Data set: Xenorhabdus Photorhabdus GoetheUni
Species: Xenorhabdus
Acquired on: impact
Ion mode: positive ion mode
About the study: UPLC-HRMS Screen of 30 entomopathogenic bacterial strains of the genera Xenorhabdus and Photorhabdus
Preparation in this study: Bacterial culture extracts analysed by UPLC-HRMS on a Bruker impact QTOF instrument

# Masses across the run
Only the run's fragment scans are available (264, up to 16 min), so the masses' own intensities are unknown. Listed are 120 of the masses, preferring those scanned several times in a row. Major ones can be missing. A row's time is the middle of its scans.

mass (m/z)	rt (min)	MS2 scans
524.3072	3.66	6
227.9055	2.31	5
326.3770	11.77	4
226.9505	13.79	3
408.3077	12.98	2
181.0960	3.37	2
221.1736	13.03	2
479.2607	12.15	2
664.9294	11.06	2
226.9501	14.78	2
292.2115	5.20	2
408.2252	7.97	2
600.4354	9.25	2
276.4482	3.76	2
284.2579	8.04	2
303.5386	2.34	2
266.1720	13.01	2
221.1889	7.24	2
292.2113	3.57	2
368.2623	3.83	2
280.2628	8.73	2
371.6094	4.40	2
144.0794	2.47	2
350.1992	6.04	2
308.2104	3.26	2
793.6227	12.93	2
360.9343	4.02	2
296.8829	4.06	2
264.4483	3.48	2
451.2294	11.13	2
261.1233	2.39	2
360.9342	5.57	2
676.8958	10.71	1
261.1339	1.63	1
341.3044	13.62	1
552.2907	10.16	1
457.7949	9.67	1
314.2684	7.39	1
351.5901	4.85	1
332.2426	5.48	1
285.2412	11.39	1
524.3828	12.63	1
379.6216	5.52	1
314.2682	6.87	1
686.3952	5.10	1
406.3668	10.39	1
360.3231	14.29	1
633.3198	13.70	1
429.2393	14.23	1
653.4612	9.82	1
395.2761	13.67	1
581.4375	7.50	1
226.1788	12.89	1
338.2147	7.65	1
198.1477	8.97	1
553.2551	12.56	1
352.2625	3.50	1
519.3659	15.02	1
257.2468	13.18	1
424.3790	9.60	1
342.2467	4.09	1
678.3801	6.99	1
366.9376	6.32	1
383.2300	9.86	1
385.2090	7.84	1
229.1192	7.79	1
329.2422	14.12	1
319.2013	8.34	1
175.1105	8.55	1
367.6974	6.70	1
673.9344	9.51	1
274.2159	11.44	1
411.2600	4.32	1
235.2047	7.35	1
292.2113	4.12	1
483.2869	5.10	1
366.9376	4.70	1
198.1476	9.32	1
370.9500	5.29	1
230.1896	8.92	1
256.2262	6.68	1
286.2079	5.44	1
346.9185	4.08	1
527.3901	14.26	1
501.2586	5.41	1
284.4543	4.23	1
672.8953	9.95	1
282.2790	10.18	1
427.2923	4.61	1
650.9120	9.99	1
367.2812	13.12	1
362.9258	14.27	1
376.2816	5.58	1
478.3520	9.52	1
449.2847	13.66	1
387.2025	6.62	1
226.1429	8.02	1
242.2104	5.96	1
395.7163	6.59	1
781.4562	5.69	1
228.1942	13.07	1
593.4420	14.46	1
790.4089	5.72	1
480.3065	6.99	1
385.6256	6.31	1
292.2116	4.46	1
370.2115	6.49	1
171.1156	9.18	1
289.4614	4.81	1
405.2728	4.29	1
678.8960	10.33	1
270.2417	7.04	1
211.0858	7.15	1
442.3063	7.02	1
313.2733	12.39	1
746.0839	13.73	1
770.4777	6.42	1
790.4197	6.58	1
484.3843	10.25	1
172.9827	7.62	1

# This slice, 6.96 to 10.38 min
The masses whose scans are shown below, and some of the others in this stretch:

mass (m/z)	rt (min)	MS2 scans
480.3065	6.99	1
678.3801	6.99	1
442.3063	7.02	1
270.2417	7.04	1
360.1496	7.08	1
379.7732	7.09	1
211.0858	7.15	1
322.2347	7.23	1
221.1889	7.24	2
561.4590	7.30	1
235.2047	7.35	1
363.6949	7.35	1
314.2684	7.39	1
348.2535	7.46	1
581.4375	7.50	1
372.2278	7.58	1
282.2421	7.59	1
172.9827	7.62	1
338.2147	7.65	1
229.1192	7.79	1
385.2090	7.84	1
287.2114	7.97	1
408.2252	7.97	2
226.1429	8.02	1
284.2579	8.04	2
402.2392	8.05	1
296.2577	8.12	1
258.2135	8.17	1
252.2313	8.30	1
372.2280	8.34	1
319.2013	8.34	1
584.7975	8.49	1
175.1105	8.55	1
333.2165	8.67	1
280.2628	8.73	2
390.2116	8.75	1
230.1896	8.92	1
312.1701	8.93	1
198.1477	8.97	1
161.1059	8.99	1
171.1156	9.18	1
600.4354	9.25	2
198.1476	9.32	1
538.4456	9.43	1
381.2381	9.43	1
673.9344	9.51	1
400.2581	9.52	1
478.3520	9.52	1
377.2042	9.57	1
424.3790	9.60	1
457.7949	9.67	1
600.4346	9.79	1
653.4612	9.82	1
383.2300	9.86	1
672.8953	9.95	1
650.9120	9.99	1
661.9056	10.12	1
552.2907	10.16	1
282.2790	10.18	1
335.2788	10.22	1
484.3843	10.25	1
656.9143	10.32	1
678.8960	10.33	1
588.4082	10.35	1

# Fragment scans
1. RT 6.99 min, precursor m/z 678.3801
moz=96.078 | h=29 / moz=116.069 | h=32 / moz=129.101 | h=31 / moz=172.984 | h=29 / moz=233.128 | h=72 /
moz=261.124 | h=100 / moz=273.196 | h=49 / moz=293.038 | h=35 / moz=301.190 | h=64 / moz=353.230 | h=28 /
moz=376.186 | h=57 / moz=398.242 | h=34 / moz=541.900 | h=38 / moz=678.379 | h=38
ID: Fragments with one fitting formula: 116.069 C5H10NO2+.

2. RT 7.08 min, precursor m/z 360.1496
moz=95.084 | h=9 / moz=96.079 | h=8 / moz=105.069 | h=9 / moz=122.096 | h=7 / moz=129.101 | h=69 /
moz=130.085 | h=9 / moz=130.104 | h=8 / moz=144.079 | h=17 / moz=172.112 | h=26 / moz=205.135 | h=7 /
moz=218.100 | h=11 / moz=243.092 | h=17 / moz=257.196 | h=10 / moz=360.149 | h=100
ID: The ion is C25H18N3+. This scan alone may not settle the call.

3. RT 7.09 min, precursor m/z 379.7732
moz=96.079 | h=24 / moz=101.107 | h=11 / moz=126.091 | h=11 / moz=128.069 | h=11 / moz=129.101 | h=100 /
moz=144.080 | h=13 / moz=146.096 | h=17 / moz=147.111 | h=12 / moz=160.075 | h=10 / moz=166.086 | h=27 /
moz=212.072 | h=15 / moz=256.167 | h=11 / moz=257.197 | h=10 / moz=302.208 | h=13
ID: Fragments with one fitting formula: 144.080 C10H10N+, 101.107 C5H13N2+.

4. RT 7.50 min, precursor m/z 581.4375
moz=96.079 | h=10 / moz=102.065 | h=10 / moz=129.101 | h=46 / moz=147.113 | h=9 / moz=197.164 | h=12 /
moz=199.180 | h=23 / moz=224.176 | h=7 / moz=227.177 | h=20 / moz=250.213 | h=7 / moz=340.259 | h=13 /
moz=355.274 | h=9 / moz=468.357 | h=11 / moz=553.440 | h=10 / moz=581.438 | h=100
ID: Candidate ion formulas, none certain: C35H57N4O3+, score 0.08. Precursor loses CO to 553.440.

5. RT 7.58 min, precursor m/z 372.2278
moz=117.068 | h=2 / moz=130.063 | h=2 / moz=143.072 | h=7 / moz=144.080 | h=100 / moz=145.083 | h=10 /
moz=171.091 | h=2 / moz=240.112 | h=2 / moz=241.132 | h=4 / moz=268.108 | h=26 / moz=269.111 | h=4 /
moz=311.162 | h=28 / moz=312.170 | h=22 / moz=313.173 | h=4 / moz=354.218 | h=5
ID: Best ion formula, uncertain: C21H30N3O3+. Estimated probability 0.67.
Assigned peaks: 144.080 C10H10N+; 241.132 C15H17N2O+; 311.162 C20H23O3+ (loss of CH7N3); 312.170 C18H22N3O2+ (loss of C3H8O); 354.218 C21H28N3O2+ (loss of H2O)

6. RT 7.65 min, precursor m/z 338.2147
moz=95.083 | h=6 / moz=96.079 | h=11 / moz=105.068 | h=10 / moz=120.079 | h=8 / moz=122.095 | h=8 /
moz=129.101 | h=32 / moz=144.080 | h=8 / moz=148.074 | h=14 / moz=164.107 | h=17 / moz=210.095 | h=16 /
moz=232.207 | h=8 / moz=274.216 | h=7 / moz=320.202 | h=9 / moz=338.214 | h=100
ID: Precursor loses H2O to 320.202.

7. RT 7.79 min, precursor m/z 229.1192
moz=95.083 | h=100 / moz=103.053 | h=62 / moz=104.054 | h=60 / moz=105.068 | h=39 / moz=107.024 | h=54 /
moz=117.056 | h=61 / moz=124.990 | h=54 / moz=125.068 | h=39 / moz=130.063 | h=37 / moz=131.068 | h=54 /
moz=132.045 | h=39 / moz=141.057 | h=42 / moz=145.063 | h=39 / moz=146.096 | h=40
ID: Best ion formula, uncertain: C13H18NaO2+. This ion alone may not settle the call. Much of the strong signal is not assigned to this ion.

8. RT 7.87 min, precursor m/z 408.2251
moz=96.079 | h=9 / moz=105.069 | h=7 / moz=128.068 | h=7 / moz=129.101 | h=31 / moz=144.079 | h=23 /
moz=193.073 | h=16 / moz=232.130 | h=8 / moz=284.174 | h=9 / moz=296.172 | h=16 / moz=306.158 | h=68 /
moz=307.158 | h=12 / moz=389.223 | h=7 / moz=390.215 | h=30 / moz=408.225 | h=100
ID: Candidate ion formulas, none certain: C22H29F3N3O+, score 0.73. If right, neutral C22H28F3N3O, [M+H]+. If C22H29F3N3O+: assigned product ions: 390.215 C22H27F3N3+, 307.158 C17H21F2N2O+, 296.172 C18H22N3O+, 284.174 C17H22N3O+, 232.130 C12H17F3N+, 128.068 C4H9F3N+, 96.079 C6H10N+. Precursor loses H2O to 390.215.

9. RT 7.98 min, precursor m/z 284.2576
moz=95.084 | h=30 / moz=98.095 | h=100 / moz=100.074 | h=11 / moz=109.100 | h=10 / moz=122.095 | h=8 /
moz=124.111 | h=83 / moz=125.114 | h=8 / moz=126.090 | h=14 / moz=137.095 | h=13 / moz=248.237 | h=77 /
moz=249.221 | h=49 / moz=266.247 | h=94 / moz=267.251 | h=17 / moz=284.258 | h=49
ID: [M+H]+ of C17H33NO2; a weak lead is Streptoaminal-8n, CCCCCCCCC1CC(O)CC2(CCCCN2)O1 or something close to it. Estimated probability 0.51.
Assigned peaks: 95.084 C7H11+; 98.095 C6H12N+; 100.074 C5H10NO+; 109.100 C8H13+; 122.095 C8H12N+; 124.111 C8H14N+; 126.090 C7H12NO+; 137.095 C9H13O+; 248.237 C17H30N+ (loss of 2 H2O); 249.221 C17H29O+ (loss of H2O + NH3); 266.247 C17H32NO+ (loss of H2O); 284.258 precursor
Structure candidates for C17H33NO2 [M+H]+, most likely first: Streptoaminal-8n, CCCCCCCCC1CC(O)CC2(CCCCN2)O1: 0.26; other: 0.74

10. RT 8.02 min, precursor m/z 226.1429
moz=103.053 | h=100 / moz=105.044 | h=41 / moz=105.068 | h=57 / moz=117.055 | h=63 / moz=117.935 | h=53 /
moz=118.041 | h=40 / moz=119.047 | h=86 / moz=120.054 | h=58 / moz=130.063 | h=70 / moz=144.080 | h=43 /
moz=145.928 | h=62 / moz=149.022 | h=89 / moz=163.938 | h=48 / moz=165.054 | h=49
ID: Best ion formula, uncertain: C12H20NO3+. Much of the strong signal is not assigned to this ion.

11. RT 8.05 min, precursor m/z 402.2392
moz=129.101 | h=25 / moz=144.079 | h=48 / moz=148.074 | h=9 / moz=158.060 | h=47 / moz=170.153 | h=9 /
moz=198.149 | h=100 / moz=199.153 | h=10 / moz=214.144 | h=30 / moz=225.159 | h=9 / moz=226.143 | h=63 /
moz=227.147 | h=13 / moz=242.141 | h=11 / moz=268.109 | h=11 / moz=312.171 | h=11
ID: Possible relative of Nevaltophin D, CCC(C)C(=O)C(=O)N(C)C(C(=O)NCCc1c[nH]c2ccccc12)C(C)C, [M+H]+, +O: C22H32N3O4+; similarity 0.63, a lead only. Candidate ion formulas, none certain: C19H36N3O4S+, score 0.34.

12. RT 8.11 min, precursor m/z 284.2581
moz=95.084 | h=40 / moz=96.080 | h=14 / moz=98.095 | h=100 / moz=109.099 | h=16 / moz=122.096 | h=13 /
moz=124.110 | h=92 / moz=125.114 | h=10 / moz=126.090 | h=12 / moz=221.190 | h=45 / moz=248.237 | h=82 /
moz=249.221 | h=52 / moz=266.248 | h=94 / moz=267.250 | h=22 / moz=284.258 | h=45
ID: [M+H]+ of C17H33NO2; a weak lead is Streptoaminal-8n, CCCCCCCCC1CC(O)CC2(CCCCN2)O1 or something close to it. Estimated probability 0.51.
Assigned peaks: 95.084 C7H11+; 96.080 C6H10N+; 98.095 C6H12N+; 109.099 C8H13+; 122.096 C8H12N+; 124.110 C8H14N+; 126.090 C7H12NO+; 221.190 C15H25O+; 248.237 C17H30N+ (loss of 2 H2O); 249.221 C17H29O+ (loss of H2O + NH3); 266.248 C17H32NO+ (loss of H2O); 284.258 precursor
Structure candidates for C17H33NO2 [M+H]+, most likely first: Streptoaminal-8n, CCCCCCCCC1CC(O)CC2(CCCCN2)O1: 0.26; other: 0.74

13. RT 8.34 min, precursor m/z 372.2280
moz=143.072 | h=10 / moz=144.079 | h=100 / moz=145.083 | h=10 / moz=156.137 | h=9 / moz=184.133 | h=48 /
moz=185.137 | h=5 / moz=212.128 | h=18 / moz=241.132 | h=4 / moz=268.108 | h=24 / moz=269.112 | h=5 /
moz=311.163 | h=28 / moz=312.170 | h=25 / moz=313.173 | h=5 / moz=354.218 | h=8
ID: Best ion formula, uncertain: C21H30N3O3+. Estimated probability 0.67.
Assigned peaks: 144.079 C10H10N+; 156.137 C9H18NO+; 184.133 C10H18NO2+; 212.128 C11H18NO3+; 241.132 C15H17N2O+; 311.163 C20H23O3+ (loss of CH7N3); 312.170 C18H22N3O2+ (loss of C3H8O); 354.218 C21H28N3O2+ (loss of H2O)

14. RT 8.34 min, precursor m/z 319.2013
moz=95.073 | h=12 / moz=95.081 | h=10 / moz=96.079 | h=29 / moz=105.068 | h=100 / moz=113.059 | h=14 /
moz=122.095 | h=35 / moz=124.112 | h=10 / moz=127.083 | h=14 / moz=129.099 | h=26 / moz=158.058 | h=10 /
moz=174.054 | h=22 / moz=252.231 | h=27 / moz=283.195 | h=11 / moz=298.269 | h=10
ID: Candidate ion formulas, none certain: C18H27N2O3+, score 0.33. Fragments with one fitting formula: 124.112 C8H14N+.

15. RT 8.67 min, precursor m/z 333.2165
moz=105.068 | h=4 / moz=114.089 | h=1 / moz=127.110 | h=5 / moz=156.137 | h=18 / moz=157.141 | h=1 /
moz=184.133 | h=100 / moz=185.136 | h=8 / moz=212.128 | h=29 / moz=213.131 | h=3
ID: Ion C19H29N2O3+, likely [M+H]+ of C19H28N2O3; structure open. Estimated probability 0.89.
Assigned peaks: 105.068 C8H9+; 127.110 C8H15O+; 156.137 C9H18NO+; 184.133 C10H18NO2+; 212.128 C11H18NO3+

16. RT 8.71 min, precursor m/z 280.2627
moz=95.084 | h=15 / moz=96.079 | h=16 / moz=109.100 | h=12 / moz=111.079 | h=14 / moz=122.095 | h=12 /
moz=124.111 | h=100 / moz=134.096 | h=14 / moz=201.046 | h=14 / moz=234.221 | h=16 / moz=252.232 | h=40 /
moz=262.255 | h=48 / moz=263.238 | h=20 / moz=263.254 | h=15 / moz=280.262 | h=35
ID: Ion C18H34NO+, likely [M+H]+ of C18H33NO; structure open. Estimated probability 0.74.
Assigned peaks: 95.084 C7H11+; 96.079 C6H10N+; 109.100 C8H13+; 111.079 C7H11O+; 122.095 C8H12N+; 124.111 C8H14N+; 134.096 C9H12N+; 234.221 C16H28N+ (loss of C2H6O); 252.232 C16H30NO+ (loss of C2H4); 280.262 precursor
Structure candidates for C18H33NO [M+H]+, most likely first: 1-(8-methyl-8-azabicyclo[3.2.1]octan-3-yl)decan-1-one, CCCCCCCCCC(=O)C1CC2CCC(C1)N2C: 0.12; 1-(9-azabicyclo[3.3.1]nonan-3-yl)decan-1-one, CCCCCCCCCC(=O)C1CC2CCCC(C1)N2: 0.04; other: 0.84

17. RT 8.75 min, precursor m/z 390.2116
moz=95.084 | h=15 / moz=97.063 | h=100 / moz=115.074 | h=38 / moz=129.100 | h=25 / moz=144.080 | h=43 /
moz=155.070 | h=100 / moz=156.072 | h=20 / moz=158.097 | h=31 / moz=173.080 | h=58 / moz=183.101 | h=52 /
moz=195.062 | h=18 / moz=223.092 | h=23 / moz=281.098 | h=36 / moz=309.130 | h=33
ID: Best ion formula, uncertain: C18H32NO8+. This ion alone may not settle the call. Estimated probability 0.56.
Assigned peaks: 95.084 C7H11+; 97.063 C6H9O+; 115.074 C6H11O2+; 155.070 C8H11O3+; 173.080 C8H13O4+; 183.101 C10H15O3+; 195.062 C10H11O4+; 309.130 C16H21O6+

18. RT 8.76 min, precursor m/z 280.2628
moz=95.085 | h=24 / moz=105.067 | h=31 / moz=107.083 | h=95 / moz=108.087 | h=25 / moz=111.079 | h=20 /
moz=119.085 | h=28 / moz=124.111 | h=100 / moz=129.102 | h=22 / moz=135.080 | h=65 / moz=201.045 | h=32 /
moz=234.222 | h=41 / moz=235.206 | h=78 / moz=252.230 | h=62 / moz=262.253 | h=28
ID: Ion C18H34NO+, likely [M+H]+ of C18H33NO; structure open. Estimated probability 0.72.
Assigned peaks: 95.085 C7H11+; 107.083 C8H11+; 111.079 C7H11O+; 119.085 C9H11+; 124.111 C8H14N+; 135.080 C9H11O+; 235.206 C16H27O+ (loss of C2H7N); 252.230 C16H30NO+ (loss of C2H4); 262.253 C18H32N+ (loss of H2O)
Structure candidates for C18H33NO [M+H]+, most likely first: 1-(8-methyl-8-azabicyclo[3.2.1]octan-3-yl)decan-1-one, CCCCCCCCCC(=O)C1CC2CCC(C1)N2C: 0.11; 1-(9-azabicyclo[3.3.1]nonan-3-yl)decan-1-one, CCCCCCCCCC(=O)C1CC2CCCC(C1)N2: 0.04; other: 0.85

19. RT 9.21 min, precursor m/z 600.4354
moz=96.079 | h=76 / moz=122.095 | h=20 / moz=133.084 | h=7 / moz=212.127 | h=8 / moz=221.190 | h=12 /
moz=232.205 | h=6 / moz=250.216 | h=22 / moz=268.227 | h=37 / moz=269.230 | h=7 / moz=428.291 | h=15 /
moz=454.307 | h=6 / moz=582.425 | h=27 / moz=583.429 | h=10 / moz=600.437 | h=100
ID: Candidate ion formulas, none certain: C35H58N3O5+, score 0.35. Precursor loses H2O to 582.425.

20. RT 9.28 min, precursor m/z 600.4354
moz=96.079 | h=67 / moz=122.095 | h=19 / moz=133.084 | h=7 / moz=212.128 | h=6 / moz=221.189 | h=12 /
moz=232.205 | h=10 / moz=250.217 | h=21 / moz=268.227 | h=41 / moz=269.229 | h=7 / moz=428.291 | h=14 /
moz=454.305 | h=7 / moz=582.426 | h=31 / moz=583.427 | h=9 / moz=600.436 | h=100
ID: Candidate ion formulas, none certain: C33H63NO6P+, score 0.57; C40H58NO3+, score 0.31; C35H58N3O5+, score 0.11. If right, neutral C33H62NO6P, [M+H]+. If C33H63NO6P+: peaks explained: 582.426 C33H61NO5P+, 454.305 C25H45NO4P+, 428.291 C23H43NO4P+, 268.227 C16H30NO2+, 250.217 C16H28NO+, 232.205 C16H26N+, 221.189 C15H25O+, 212.128 C11H18NO3+, 122.095 C8H12N+, 96.079 C6H10N+. Precursor loses H2O to 582.426.

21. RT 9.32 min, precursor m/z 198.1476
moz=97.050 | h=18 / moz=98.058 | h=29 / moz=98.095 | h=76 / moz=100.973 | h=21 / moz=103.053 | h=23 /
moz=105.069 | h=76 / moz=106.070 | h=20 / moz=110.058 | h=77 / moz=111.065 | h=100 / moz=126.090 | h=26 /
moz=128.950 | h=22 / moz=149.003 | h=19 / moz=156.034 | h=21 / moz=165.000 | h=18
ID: Best ion formula, uncertain: C11H20NO2+. Much of the strong signal is not assigned to this ion.

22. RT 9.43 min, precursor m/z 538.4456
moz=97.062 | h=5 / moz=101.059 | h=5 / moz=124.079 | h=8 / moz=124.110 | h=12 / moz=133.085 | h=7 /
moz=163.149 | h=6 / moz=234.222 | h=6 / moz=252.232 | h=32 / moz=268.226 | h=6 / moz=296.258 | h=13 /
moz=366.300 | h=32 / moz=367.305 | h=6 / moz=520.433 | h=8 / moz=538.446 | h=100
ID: Best ion formula, uncertain: C32H60NO5+. Estimated probability 0.62.
Assigned peaks: 101.059 C5H9O2+; 124.110 C8H14N+; 252.232 C16H30NO+; 268.226 C16H30NO2+; 296.258 C18H34NO2+; 366.300 C22H40NO3+; 520.433 C32H58NO4+ (loss of H2O); 538.446 precursor

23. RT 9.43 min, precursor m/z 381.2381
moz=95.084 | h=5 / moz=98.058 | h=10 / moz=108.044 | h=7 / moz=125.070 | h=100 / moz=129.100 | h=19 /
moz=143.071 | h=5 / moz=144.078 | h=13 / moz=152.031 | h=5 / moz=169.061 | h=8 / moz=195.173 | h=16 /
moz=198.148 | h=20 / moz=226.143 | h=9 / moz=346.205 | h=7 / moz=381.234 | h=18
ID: Candidate ion formulas, none certain: C17H37N2O5S+, score 0.09.

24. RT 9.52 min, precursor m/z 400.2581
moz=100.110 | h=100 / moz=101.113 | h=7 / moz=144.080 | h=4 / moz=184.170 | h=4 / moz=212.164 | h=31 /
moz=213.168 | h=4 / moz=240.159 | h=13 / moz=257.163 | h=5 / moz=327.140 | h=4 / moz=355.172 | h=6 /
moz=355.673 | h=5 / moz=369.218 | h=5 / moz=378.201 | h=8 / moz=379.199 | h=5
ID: Candidate ion formulas, none certain: C21H39NO4P+, score 0.23. Fragments with one fitting formula: 100.110 C6H14N+.

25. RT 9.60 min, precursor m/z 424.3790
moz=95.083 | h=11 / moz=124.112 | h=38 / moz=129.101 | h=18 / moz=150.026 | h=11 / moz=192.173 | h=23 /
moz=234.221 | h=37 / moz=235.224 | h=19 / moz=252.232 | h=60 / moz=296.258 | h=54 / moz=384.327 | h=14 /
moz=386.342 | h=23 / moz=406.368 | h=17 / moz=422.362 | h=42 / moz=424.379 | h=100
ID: Candidate ion formulas, none certain: C26H50NO3+, score 0.88. If right, neutral C26H49NO3, [M+H]+. If C26H50NO3+: fragment formulas: 406.368 C26H48NO2+, 296.258 C18H34NO2+, 252.232 C16H30NO+, 234.221 C16H28N+, 192.173 C13H22N+, 124.112 C8H14N+, 95.083 C7H11+. Precursor loses H2O to 406.368.

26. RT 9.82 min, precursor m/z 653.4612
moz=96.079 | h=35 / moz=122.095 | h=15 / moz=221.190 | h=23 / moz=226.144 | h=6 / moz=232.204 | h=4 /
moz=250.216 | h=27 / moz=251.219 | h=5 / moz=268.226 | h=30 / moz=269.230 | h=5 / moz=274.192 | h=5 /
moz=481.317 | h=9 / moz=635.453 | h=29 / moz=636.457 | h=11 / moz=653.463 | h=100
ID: Candidate ion formulas, none certain: C38H61N4O5+, score 0.15. Precursor loses H2O to 635.453.

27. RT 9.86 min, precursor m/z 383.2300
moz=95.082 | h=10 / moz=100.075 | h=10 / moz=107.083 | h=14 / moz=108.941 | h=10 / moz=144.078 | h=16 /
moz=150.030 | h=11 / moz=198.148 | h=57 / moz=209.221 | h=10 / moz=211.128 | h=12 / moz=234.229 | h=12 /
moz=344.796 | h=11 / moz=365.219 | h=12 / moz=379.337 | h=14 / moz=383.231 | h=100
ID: Precursor loses H2O to 365.219.

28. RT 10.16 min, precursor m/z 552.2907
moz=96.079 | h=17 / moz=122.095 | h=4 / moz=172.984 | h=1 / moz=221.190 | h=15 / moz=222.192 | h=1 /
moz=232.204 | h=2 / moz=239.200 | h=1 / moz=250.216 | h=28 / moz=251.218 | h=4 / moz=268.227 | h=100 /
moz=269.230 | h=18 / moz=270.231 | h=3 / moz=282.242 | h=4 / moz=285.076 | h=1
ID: Candidate ion formulas, none certain: C30H43NNaO7+, score 0.15.

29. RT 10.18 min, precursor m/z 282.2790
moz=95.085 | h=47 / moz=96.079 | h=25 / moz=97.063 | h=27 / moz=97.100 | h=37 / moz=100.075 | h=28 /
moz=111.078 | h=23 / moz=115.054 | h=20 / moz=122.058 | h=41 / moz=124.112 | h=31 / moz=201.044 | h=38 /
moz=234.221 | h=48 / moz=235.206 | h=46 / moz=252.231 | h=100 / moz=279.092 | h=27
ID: Best ion formula, uncertain: C18H36NO+.

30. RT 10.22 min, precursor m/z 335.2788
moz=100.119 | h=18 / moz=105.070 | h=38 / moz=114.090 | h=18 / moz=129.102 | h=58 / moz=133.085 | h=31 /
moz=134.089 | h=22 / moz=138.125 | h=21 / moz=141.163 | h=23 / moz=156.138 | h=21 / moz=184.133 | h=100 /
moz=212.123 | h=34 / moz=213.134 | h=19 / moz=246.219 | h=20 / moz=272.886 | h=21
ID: Fragments with one fitting formula: 141.163 C10H21+.

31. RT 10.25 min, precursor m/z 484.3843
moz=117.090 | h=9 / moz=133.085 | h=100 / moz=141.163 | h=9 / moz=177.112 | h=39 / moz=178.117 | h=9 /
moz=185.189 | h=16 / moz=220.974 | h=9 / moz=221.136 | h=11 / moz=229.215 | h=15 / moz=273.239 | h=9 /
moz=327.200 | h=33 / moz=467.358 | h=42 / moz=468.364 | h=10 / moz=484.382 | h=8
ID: [M+NH4]+ of C24H50O8; a weak lead is CCCCCCCCCCOCCOCCOCCOCCOCCOCCOCCO or something close to it. Estimated probability 0.52. Class: Organooxygen compounds.
Assigned peaks: 117.090 C6H13O2+; 133.085 C6H13O3+; 141.163 C10H21+; 177.112 C8H17O4+; 185.189 C12H25O+; 221.136 C10H21O5+; 229.215 C14H29O2+; 327.200 C14H31O8+; 467.358 C24H51O8+ (loss of NH3); 484.382 precursor

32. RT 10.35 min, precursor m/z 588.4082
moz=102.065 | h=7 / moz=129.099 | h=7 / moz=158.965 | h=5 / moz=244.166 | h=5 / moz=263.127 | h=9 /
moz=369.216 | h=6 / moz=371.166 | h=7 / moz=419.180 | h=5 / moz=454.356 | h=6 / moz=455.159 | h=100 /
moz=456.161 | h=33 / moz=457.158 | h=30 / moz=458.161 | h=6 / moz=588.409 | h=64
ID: Best ion formula, uncertain: C30H55N5NaO5+. This ion alone may not settle the call. Much of the strong signal is not assigned to this ion.

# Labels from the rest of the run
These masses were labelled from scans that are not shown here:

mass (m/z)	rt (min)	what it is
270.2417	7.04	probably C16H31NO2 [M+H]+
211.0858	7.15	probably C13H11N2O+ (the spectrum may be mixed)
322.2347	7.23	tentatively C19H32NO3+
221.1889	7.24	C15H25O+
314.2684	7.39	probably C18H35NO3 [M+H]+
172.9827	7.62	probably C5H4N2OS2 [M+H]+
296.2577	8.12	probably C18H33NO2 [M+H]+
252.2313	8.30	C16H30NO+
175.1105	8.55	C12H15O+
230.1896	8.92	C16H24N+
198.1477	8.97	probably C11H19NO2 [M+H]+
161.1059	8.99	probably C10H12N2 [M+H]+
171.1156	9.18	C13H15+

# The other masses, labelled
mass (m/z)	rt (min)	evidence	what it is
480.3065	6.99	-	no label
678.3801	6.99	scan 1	no label
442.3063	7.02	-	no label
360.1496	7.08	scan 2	probably C25H18N3+
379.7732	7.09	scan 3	no label
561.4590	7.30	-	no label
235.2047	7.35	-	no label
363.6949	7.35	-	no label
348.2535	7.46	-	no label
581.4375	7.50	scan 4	no label
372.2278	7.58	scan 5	tentatively C21H30N3O3+
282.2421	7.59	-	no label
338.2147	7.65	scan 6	no label
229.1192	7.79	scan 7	tentatively C13H18NaO2+ (the spectrum may be mixed)
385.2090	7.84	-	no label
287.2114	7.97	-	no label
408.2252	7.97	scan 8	no label
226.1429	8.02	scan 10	tentatively C12H20NO3+ (the spectrum may be mixed)
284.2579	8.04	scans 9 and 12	tentatively Streptoaminal-8n or an isomer, C17H33NO2 [M+H]+
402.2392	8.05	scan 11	no label
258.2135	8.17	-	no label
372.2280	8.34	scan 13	tentatively C21H30N3O3+
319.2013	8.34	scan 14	no label
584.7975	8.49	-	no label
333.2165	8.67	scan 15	probably C19H28N2O3 [M+H]+
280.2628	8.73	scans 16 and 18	probably C18H33NO [M+H]+
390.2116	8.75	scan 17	tentatively C18H32NO8+
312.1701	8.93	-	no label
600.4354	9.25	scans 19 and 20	no label
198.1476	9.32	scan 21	tentatively C11H20NO2+ (the spectrum may be mixed)
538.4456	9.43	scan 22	tentatively C32H60NO5+
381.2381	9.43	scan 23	no label
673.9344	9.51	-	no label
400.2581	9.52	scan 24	no label
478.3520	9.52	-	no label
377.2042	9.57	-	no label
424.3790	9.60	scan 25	no label
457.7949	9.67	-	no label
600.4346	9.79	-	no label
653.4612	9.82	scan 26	no label
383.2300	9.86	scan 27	no label
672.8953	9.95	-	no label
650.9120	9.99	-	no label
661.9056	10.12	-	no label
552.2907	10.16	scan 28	no label
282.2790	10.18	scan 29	tentatively C18H36NO+
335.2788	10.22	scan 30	no label
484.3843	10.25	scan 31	tentatively CCCCCCCCCCOCCOCCOCCOCCOCCOCCOCCO or an isomer, C24H50O8 [M+NH4]+, usually a lab contaminant
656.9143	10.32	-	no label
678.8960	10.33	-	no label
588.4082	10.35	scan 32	tentatively C30H55N5NaO5+ (the spectrum may be mixed)